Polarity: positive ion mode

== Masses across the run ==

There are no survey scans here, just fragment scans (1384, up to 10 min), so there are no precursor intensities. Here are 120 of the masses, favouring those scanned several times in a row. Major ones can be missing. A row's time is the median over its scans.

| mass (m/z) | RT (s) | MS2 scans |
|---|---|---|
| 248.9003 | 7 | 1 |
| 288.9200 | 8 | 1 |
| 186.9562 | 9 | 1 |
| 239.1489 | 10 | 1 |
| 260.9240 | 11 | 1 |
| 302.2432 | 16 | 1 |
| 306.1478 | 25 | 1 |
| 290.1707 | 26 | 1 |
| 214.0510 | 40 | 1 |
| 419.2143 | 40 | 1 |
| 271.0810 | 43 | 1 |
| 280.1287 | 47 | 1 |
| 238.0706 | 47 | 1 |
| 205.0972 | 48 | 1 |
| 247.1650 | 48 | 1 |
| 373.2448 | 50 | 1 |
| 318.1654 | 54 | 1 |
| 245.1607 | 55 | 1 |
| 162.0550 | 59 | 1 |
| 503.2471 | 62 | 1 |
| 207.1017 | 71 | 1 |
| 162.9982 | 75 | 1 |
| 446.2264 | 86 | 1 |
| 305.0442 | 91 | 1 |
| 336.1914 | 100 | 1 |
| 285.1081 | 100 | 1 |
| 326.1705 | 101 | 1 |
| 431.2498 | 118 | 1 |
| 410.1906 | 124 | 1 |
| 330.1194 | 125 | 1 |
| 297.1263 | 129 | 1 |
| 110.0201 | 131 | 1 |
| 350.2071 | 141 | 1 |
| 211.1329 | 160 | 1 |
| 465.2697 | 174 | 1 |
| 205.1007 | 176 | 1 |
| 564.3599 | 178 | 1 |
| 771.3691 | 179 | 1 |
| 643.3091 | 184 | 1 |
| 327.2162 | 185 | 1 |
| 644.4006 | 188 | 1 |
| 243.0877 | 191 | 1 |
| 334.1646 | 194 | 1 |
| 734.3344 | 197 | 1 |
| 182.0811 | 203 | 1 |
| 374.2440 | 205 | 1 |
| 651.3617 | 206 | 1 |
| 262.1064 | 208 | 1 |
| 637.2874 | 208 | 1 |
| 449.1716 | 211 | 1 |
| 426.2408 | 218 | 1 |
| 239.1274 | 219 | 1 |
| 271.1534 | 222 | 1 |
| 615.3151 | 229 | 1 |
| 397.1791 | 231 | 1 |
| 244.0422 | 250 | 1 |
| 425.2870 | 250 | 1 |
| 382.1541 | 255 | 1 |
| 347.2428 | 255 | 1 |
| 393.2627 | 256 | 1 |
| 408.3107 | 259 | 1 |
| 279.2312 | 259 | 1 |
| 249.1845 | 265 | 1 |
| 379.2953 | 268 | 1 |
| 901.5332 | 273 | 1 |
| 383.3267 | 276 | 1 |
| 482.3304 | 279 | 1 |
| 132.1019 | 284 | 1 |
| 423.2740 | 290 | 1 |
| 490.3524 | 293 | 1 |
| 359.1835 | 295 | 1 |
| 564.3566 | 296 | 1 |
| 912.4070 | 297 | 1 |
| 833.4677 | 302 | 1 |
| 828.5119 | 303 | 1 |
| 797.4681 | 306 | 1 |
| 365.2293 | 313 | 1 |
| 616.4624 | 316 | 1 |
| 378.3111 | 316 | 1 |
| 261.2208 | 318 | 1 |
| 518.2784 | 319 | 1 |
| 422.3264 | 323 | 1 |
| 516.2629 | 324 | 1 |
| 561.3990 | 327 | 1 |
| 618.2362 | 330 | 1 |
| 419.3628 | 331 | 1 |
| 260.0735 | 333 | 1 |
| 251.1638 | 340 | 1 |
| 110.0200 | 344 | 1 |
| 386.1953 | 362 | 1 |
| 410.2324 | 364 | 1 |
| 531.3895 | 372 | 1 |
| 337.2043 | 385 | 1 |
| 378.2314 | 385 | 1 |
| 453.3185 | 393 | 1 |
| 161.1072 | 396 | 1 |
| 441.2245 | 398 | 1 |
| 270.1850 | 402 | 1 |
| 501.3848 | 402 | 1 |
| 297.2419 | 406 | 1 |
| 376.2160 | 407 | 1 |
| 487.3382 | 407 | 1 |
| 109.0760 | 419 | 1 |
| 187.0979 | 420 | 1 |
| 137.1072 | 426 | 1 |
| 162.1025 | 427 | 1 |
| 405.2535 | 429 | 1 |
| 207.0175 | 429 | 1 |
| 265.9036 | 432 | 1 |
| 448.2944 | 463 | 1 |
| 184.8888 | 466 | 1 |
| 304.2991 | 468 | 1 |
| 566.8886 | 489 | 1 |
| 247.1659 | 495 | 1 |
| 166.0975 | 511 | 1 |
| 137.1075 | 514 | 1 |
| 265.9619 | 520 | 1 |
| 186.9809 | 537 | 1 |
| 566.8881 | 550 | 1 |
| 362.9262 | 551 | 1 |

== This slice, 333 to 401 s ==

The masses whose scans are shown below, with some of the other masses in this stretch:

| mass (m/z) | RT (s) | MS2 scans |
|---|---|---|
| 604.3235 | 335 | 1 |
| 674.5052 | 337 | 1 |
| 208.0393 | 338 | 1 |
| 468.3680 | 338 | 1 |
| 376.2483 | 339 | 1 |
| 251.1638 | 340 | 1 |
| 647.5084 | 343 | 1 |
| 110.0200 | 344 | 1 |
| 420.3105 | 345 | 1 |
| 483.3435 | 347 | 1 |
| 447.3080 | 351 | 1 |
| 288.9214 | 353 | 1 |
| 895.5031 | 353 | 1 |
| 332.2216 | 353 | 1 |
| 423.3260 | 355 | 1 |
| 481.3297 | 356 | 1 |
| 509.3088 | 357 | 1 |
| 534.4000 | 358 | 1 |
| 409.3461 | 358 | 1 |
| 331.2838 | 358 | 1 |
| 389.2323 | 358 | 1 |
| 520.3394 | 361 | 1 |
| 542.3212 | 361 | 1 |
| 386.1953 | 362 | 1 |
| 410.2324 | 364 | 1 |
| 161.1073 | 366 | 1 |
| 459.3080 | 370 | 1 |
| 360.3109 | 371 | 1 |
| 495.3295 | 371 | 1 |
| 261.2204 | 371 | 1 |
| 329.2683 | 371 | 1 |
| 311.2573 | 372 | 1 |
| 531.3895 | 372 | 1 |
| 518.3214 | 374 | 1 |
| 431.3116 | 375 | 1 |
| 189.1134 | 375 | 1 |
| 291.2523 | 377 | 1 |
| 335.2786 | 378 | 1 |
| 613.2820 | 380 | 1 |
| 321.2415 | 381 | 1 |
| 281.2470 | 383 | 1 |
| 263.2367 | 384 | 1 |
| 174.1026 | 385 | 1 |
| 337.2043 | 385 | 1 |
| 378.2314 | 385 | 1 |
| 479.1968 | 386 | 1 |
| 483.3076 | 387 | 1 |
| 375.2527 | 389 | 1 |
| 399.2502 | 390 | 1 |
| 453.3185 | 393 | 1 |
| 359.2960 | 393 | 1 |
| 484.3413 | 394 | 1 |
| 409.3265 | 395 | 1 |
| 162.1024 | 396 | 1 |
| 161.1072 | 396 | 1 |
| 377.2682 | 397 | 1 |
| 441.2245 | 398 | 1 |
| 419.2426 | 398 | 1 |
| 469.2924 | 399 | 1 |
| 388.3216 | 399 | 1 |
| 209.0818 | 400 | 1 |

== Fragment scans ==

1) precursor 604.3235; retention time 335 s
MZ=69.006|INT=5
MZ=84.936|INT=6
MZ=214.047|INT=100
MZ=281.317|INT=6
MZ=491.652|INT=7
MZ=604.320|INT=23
C34H47NNaO7+; most likely C34H47NO7 as [M+Na]+. No structure assigned. Confidence 0.91. Class: Steroids and steroid derivatives. This ion alone may not settle the call.
Peak formulas, by exact mass: 214.047 C10H9NNaO3+; 604.320 precursor

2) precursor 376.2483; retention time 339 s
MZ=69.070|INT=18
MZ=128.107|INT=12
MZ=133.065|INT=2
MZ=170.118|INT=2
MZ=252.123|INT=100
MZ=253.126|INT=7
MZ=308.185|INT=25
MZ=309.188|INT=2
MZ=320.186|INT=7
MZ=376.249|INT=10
Composition C22H34NO4+; not identified further. Confidence 0.97.
Peak formulas, by exact mass: 69.070 C5H9+; 128.107 C7H14NO+; 252.123 C13H18NO4+; 308.185 C17H26NO4+; 320.186 C18H26NO4+; 376.249 precursor

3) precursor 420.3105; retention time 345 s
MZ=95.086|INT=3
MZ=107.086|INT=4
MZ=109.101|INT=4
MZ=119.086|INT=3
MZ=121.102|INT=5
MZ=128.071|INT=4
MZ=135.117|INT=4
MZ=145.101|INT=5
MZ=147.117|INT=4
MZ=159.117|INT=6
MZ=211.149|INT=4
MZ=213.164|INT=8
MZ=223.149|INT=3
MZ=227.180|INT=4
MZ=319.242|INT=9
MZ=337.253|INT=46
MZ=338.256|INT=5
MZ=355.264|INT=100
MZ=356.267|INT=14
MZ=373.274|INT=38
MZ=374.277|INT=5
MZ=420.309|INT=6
Composition C25H42NO4+; not identified further. Confidence 1.00. Class: Steroids and steroid derivatives.
Peak formulas, by exact mass: 121.102 C9H13+; 145.101 C11H13+; 159.117 C12H15+; 213.164 C16H21+; 319.242 C24H31+; 337.253 C24H33O+; 355.264 C24H35O2+; 373.274 C24H37O3+; 420.309 precursor

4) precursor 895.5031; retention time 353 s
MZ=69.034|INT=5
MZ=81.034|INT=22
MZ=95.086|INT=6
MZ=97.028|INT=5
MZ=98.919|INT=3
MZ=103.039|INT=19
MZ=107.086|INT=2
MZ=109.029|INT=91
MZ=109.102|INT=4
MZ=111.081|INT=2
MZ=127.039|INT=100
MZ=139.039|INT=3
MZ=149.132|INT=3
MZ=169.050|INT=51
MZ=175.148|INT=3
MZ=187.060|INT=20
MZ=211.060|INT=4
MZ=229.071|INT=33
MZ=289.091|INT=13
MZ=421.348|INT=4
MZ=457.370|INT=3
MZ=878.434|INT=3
Composition C47H75O16+; not identified further. Confidence 0.96.
Peak formulas, by exact mass: 69.034 C4H5O+; 81.034 C5H5O+; 95.086 C7H11+; 97.028 C5H5O2+; 103.039 C4H7O3+; 109.029 C6H5O2+; 109.102 C8H13+; 127.039 C6H7O3+; 169.050 C8H9O4+; 187.060 C8H11O5+; 229.071 C10H13O6+; 289.091 C12H17O8+; 421.348 C30H45O+

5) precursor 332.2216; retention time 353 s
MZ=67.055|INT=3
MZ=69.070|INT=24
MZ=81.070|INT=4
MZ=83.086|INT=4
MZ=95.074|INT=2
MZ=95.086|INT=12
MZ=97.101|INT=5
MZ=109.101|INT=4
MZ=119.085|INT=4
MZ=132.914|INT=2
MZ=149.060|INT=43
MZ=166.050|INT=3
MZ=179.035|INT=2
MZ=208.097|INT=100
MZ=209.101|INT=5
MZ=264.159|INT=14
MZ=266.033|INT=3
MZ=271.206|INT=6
Best ion formula, uncertain: C20H30NO3+. Confidence 0.82.
Peak formulas, by exact mass: 69.070 C5H9+; 95.086 C7H11+; 97.101 C7H13+; 149.060 C9H9O2+; 208.097 C11H14NO3+; 264.159 C15H22NO3+; 271.206 C19H27O+

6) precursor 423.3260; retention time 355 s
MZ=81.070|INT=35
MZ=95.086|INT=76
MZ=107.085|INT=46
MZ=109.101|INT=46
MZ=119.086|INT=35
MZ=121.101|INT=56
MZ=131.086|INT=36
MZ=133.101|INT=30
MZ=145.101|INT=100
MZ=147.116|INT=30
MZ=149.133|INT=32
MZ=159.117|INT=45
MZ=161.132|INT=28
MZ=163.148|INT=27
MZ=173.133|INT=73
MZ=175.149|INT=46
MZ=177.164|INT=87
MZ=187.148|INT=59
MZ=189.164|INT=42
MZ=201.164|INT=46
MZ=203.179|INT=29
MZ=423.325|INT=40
Composition C29H43O2+; not identified further. Confidence 1.00.
Peak formulas, by exact mass: 81.070 C6H9+; 95.086 C7H11+; 107.085 C8H11+; 109.101 C8H13+; 119.086 C9H11+; 121.101 C9H13+; 131.086 C10H11+; 133.101 C10H13+; 145.101 C11H13+; 147.116 C11H15+; 149.133 C11H17+; 159.117 C12H15+; 161.132 C12H17+; 163.148 C12H19+; 173.133 C13H17+; 175.149 C13H19+; 177.164 C13H21+; 187.148 C14H19+; 189.164 C14H21+; 201.164 C15H21+; 203.179 C15H23+; 423.325 precursor

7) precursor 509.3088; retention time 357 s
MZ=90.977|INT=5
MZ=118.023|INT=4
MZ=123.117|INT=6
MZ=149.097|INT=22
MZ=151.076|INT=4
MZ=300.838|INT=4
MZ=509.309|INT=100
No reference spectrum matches. No formula scored well. By mass alone: 151.076 C9H11O2+, 149.097 C10H13O+, 123.117 C9H15+.

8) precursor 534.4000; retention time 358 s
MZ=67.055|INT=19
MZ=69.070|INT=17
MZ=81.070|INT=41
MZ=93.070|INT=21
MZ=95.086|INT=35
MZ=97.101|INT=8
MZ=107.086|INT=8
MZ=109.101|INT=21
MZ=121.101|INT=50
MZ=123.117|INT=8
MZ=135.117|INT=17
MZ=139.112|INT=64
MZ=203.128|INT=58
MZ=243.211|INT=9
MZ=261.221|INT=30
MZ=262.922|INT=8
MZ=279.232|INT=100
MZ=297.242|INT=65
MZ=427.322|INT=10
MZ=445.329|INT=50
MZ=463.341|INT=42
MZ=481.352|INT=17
C28H56NO8+; most likely C28H52O8 as [M+NH4]+. No structure assigned. Confidence 0.99. Class: Fatty Acyls.
Peak formulas, by exact mass: 67.055 C5H7+; 69.070 C5H9+; 81.070 C6H9+; 93.070 C7H9+; 95.086 C7H11+; 97.101 C7H13+; 107.086 C8H11+; 109.101 C8H13+; 121.101 C9H13+; 123.117 C9H15+; 135.117 C10H15+; 139.112 C9H15O+; 203.128 C10H19O4+; 243.211 C18H27+; 261.221 C18H29O+; 279.232 C18H31O2+; 297.242 C18H33O3+; 445.329 C28H45O4+; 463.341 C28H47O5+; 481.352 C28H49O6+

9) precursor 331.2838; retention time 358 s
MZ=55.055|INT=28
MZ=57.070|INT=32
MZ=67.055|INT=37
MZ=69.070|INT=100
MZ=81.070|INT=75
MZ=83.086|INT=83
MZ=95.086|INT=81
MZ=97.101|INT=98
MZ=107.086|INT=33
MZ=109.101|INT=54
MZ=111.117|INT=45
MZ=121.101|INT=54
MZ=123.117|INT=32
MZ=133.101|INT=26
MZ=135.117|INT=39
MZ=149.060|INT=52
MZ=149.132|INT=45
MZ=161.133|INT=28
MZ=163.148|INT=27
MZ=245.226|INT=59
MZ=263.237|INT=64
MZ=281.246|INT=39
C19H39O4+; most likely C19H38O4 as [M+H]+. No structure assigned. Confidence 1.00. Class: Fatty Acyls.
Peak formulas, by exact mass: 55.055 C4H7+; 57.070 C4H9+; 67.055 C5H7+; 69.070 C5H9+; 81.070 C6H9+; 83.086 C6H11+; 95.086 C7H11+; 97.101 C7H13+; 107.086 C8H11+; 109.101 C8H13+; 111.117 C8H15+; 121.101 C9H13+; 123.117 C9H15+; 133.101 C10H13+; 135.117 C10H15+; 149.132 C11H17+; 161.133 C12H17+; 163.148 C12H19+; 245.226 C18H29+; 263.237 C18H31O+; 281.246 C18H33O2+
Structure candidates for C19H38O4 [M+H]+, most likely first: methyl 9,18-dihydroxyoctadecanoate, COC(=O)CCCCCCCC(O)CCCCCCCCCO, p=0.18; methyl 10,18-dihydroxyoctadecanoate, COC(=O)CCCCCCCCC(O)CCCCCCCCO, p=0.16; methyl 9,10-dihydroxyoctadecanoate, CCCCCCCCC(O)C(O)CCCCCCCC(=O)OC, p=0.04; something else, p=0.62

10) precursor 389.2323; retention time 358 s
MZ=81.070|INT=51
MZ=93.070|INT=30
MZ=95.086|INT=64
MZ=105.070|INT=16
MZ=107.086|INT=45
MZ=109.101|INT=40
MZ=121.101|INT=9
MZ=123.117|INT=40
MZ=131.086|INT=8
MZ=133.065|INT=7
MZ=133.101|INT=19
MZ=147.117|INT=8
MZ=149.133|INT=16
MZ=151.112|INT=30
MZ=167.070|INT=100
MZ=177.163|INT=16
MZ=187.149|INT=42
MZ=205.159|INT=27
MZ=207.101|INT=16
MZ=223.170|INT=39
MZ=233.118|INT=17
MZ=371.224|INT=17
Composition C23H33O5+; not identified further. Confidence 0.91.
Peak formulas, by exact mass: 81.070 C6H9+; 93.070 C7H9+; 95.086 C7H11+; 105.070 C8H9+; 107.086 C8H11+; 109.101 C8H13+; 121.101 C9H13+; 123.117 C9H15+; 131.086 C10H11+; 133.065 C9H9O+; 133.101 C10H13+; 147.117 C11H15+; 149.133 C11H17+; 151.112 C10H15O+; 167.070 C9H11O3+; 177.163 C13H21+; 187.149 C14H19+; 205.159 C14H21O+; 207.101 C12H15O3+; 223.170 C14H23O2+; 233.118 C14H17O3+

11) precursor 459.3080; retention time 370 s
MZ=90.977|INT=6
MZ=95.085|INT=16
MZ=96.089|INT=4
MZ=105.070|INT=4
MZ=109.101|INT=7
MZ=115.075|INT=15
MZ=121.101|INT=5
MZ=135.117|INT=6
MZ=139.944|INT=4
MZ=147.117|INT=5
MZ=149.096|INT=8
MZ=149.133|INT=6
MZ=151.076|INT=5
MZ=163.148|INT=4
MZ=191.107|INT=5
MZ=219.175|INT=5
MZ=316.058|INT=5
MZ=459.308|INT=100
Composition C28H43O5+; not identified further. A better scan would help confirm this. Confidence 0.91.
Peak formulas, by exact mass: 95.085 C7H11+; 105.070 C8H9+; 109.101 C8H13+; 115.075 C6H11O2+; 121.101 C9H13+; 135.117 C10H15+; 147.117 C11H15+; 149.096 C10H13O+; 149.133 C11H17+; 151.076 C9H11O2+; 163.148 C12H19+; 191.107 C12H15O2+; 219.175 C15H23O+; 459.308 precursor

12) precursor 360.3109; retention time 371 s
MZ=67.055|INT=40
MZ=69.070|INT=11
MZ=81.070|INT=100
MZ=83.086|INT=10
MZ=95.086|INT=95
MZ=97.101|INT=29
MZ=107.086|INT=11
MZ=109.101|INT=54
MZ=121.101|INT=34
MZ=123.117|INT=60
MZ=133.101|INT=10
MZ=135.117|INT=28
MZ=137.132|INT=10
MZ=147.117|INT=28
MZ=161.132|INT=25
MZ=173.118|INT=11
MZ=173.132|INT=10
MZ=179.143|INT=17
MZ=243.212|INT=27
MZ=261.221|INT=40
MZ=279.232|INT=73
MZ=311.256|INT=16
C20H42NO4+; most likely C20H38O4 as [M+NH4]+. No structure assigned. Confidence 0.86.
Peak formulas, by exact mass: 67.055 C5H7+; 69.070 C5H9+; 81.070 C6H9+; 83.086 C6H11+; 95.086 C7H11+; 97.101 C7H13+; 107.086 C8H11+; 109.101 C8H13+; 121.101 C9H13+; 123.117 C9H15+; 133.101 C10H13+; 135.117 C10H15+; 137.132 C10H17+; 147.117 C11H15+; 161.132 C12H17+; 173.118 C9H17O3+; 173.132 C13H17+; 179.143 C12H19O+; 243.212 C18H27+; 261.221 C18H29O+; 279.232 C18H31O2+

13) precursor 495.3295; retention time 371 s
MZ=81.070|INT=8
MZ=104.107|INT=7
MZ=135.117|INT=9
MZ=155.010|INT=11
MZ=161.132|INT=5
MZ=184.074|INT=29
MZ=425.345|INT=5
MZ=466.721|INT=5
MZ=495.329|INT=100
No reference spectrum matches. No formula scored well. By mass alone: 161.132 C12H17+, 135.117 C10H15+, 104.107 C5H14NO+, 81.070 C6H9+.

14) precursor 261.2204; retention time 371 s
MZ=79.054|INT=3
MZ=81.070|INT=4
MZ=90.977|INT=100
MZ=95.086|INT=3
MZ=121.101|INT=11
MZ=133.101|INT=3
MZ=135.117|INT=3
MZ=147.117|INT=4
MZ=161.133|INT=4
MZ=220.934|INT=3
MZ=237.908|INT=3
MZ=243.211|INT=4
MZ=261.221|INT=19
Composition C18H29O+; not identified further. Much of the strong signal is not assigned to this ion.

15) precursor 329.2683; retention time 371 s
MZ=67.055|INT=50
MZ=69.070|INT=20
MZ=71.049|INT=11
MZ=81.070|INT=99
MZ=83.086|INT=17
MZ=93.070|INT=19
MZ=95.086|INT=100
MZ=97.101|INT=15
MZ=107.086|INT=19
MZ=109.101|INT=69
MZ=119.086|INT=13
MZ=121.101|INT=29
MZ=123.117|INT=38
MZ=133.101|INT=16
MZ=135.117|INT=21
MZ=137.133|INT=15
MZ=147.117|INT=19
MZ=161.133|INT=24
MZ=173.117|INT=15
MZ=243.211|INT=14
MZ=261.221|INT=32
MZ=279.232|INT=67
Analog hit: FA 18:1;O methyl ester | [M+H-H2O]+ | delta +34.0055 | +H2O2. That gives C19H37O4+. Most simply two hydroxyls across a double bond, position undetermined. The scaffold is a hypothesis.
Peak formulas, by exact mass: 67.055 C5H7+; 69.070 C5H9+; 81.070 C6H9+; 83.086 C6H11+; 93.070 C7H9+; 95.086 C7H11+; 97.101 C7H13+; 107.086 C8H11+; 109.101 C8H13+; 119.086 C9H11+; 121.101 C9H13+; 123.117 C9H15+; 133.101 C10H13+; 135.117 C10H15+; 137.133 C10H17+; 147.117 C11H15+; 161.133 C12H17+; 173.117 C9H17O3+; 279.232 C18H31O2+

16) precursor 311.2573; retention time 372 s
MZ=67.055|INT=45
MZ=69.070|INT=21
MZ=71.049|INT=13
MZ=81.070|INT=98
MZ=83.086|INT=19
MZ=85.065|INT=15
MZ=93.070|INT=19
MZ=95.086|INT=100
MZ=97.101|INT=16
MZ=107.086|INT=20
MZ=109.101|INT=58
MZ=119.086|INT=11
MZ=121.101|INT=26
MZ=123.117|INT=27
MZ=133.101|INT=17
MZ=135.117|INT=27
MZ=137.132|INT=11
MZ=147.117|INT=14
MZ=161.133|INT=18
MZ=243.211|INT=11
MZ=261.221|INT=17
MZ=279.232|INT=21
Composition C19H35O3+; not identified further. Confidence 1.00. Class: Fatty Acyls.
Peak formulas, by exact mass: 67.055 C5H7+; 69.070 C5H9+; 71.049 C4H7O+; 81.070 C6H9+; 83.086 C6H11+; 85.065 C5H9O+; 93.070 C7H9+; 95.086 C7H11+; 97.101 C7H13+; 107.086 C8H11+; 109.101 C8H13+; 119.086 C9H11+; 121.101 C9H13+; 123.117 C9H15+; 133.101 C10H13+; 135.117 C10H15+; 137.132 C10H17+; 147.117 C11H15+; 161.133 C12H17+; 243.211 C18H27+; 261.221 C18H29O+; 279.232 C18H31O2+

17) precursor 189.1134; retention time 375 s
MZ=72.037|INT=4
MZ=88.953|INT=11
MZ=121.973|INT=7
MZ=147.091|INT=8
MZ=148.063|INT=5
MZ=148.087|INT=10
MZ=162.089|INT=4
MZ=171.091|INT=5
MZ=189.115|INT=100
Composition C10H13N4+; not identified further. A better scan would help confirm this.

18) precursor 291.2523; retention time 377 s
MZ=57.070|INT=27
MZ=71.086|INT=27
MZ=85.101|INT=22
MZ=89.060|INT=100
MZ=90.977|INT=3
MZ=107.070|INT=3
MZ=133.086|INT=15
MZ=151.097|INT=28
Composition C16H35O4+; not identified further. Confidence 1.00. Class: Organooxygen compounds.
Peak formulas, by exact mass: 57.070 C4H9+; 71.086 C5H11+; 85.101 C6H13+; 151.097 C6H15O4+

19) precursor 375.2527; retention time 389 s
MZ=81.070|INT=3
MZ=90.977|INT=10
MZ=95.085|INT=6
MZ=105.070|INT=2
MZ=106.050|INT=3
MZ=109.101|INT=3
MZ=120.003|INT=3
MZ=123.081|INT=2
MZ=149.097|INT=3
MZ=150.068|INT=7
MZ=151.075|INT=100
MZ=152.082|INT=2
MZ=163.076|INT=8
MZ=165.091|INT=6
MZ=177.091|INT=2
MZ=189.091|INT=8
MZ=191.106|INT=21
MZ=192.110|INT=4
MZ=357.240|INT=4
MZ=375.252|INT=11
Composition C23H35O4+; not identified further. Confidence 0.95.
Peak formulas, by exact mass: 95.085 C7H11+; 151.075 C9H11O2+; 163.076 C10H11O2+; 165.091 C10H13O2+; 189.091 C12H13O2+; 191.106 C12H15O2+; 375.252 precursor

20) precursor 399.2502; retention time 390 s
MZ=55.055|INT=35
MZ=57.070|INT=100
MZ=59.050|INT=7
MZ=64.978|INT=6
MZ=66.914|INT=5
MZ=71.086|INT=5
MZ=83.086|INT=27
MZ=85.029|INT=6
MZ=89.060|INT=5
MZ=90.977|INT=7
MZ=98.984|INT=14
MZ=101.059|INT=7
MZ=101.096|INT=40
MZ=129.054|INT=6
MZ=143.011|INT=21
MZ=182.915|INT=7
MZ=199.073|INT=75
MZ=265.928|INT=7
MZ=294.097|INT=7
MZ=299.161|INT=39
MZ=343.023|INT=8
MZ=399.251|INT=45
Composition C18H40O7P+; not identified further. Confidence 1.00. Class: Organic phosphoric acids and derivatives.
Peak formulas, by exact mass: 55.055 C4H7+; 57.070 C4H9+; 59.050 C3H7O+; 71.086 C5H11+; 83.086 C6H11+; 85.029 C4H5O2+; 89.060 C4H9O2+; 98.984 H4O4P+; 101.059 C5H9O2+; 101.096 C6H13O+; 129.054 C6H9O3+; 143.011 C2H8O5P+; 199.073 C6H16O5P+; 299.161 C12H28O6P+; 399.251 precursor

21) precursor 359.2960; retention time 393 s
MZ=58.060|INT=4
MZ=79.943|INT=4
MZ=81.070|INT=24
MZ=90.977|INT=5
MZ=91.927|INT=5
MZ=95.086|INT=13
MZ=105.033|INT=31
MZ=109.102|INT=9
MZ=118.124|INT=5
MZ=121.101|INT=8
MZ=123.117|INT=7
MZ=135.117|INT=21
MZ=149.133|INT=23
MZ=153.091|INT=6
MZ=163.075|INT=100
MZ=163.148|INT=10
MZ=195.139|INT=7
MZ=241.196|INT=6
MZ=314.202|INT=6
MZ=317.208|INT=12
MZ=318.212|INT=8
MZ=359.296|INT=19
Composition C24H39O2+; not identified further. Confidence 0.97.
Peak formulas, by exact mass: 81.070 C6H9+; 95.086 C7H11+; 105.033 C7H5O+; 109.102 C8H13+; 121.101 C9H13+; 123.117 C9H15+; 135.117 C10H15+; 149.133 C11H17+; 153.091 C9H13O2+; 163.075 C10H11O2+; 163.148 C12H19+; 195.139 C12H19O2+; 241.196 C18H25+; 359.296 precursor

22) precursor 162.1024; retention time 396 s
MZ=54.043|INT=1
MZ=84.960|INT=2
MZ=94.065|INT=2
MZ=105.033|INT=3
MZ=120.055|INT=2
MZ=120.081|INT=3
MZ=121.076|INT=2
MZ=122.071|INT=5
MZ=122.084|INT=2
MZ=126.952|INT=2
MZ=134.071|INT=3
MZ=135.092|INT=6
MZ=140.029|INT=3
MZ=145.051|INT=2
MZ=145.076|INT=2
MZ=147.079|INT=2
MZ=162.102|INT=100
Best ion formula, uncertain: C9H12N3+. Confidence 0.86.
Peak formulas, by exact mass: 94.065 C6H8N+; 105.033 C5H3N3+•; 120.055 C6H6N3+; 120.081 C8H10N+; 121.076 C7H9N2+; 122.071 C6H8N3+; 122.084 C7H10N2+•; 134.071 C7H8N3+; 135.092 C8H11N2+; 145.076 C9H9N2+; 147.079 C8H9N3+•; 162.102 precursor

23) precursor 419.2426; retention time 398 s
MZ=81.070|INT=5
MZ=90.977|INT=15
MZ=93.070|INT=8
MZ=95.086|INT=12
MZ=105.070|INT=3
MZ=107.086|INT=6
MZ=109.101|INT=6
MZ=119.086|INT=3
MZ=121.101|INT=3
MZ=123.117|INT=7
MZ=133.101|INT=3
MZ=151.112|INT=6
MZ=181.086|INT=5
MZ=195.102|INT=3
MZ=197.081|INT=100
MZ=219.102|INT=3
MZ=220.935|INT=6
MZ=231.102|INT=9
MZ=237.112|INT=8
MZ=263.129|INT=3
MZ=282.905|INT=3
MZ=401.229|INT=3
Composition C24H35O6+; not identified further. Confidence 1.00. Class: Prenol lipids.
Peak formulas, by exact mass: 81.070 C6H9+; 93.070 C7H9+; 95.086 C7H11+; 107.086 C8H11+; 109.101 C8H13+; 123.117 C9H15+; 151.112 C10H15O+; 181.086 C10H13O3+; 197.081 C10H13O4+; 231.102 C14H15O3+; 237.112 C13H17O4+

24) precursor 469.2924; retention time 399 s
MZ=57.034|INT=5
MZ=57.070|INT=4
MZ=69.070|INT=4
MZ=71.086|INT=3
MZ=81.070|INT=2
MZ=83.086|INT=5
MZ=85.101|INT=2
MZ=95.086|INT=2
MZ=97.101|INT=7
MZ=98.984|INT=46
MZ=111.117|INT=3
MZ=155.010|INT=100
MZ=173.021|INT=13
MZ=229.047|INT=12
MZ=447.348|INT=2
[M+H]+ of LPG O-16:1, C22H45O8P. Confidence 0.93.
Peak formulas, by exact mass: 57.034 C3H5O+; 57.070 C4H9+; 69.070 C5H9+; 83.086 C6H11+; 97.101 C7H13+; 98.984 H4O4P+; 155.010 C3H8O5P+; 173.021 C3H10O6P+; 229.047 C6H14O7P+

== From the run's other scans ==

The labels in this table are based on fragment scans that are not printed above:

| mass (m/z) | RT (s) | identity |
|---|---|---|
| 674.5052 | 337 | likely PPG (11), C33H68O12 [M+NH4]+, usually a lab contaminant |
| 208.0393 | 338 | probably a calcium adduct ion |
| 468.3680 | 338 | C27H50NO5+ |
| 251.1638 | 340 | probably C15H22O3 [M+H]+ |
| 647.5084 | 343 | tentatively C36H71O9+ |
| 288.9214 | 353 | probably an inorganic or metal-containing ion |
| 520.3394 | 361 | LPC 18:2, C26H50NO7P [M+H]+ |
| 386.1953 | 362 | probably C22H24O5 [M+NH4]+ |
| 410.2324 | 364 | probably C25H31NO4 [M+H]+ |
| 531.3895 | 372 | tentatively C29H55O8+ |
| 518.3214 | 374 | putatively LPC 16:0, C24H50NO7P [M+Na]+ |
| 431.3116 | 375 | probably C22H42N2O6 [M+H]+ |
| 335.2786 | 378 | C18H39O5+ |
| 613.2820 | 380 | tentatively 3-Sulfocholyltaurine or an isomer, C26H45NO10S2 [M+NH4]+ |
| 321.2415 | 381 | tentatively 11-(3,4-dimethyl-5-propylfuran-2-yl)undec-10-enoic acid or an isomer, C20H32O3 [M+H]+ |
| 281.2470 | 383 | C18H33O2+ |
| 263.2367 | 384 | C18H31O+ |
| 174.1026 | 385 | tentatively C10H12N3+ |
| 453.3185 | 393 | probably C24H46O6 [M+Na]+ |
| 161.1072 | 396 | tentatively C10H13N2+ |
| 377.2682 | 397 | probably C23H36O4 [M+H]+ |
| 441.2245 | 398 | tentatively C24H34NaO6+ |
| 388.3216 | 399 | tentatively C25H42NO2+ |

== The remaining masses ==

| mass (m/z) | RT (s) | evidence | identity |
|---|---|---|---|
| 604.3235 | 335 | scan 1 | probably C34H47NO7 [M+Na]+ |
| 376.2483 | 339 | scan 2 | C22H34NO4+ |
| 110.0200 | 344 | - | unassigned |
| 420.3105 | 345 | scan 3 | C25H42NO4+ |
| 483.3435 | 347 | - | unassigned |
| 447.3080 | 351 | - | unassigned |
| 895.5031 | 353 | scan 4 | C47H75O16+ |
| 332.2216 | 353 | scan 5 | tentatively C20H30NO3+ |
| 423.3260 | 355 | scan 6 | C29H43O2+ |
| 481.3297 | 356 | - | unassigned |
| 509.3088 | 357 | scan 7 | unassigned |
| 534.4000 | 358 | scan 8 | probably C28H52O8 [M+NH4]+ |
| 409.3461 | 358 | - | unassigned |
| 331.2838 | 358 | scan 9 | probably C19H38O4 [M+H]+ |
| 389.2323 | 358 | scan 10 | C23H33O5+ |
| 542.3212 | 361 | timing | probably [M+Na]+ of the molecule that gives 520.3394 (LPC 18:2) |
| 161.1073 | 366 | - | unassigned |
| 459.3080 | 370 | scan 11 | probably C28H43O5+ |
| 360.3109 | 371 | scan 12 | probably C20H38O4 [M+NH4]+ |
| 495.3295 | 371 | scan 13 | unassigned |
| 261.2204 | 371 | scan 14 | probably C18H29O+ (the spectrum may be mixed) |
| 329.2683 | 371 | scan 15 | C19H37O4+ |
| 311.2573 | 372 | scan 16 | C19H35O3+ |
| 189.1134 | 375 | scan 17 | probably C10H13N4+ |
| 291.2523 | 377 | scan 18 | C16H35O4+ |
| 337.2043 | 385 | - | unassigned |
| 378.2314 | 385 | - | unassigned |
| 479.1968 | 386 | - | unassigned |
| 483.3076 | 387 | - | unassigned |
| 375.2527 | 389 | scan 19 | C23H35O4+ |
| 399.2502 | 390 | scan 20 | C18H40O7P+ |
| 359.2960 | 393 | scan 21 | C24H39O2+ |
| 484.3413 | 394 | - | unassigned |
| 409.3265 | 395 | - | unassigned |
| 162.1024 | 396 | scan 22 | tentatively C9H12N3+ |
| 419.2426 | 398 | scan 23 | C24H35O6+ |
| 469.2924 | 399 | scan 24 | LPG O-16:1, C22H45O8P [M+H]+ |
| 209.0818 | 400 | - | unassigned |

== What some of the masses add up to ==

- At 361 s, 2 masses probably come from one molecule, LPC 18:2 (C26H50NO7P): 520.3394 [M+H]+ and 542.3212 [M+Na]+.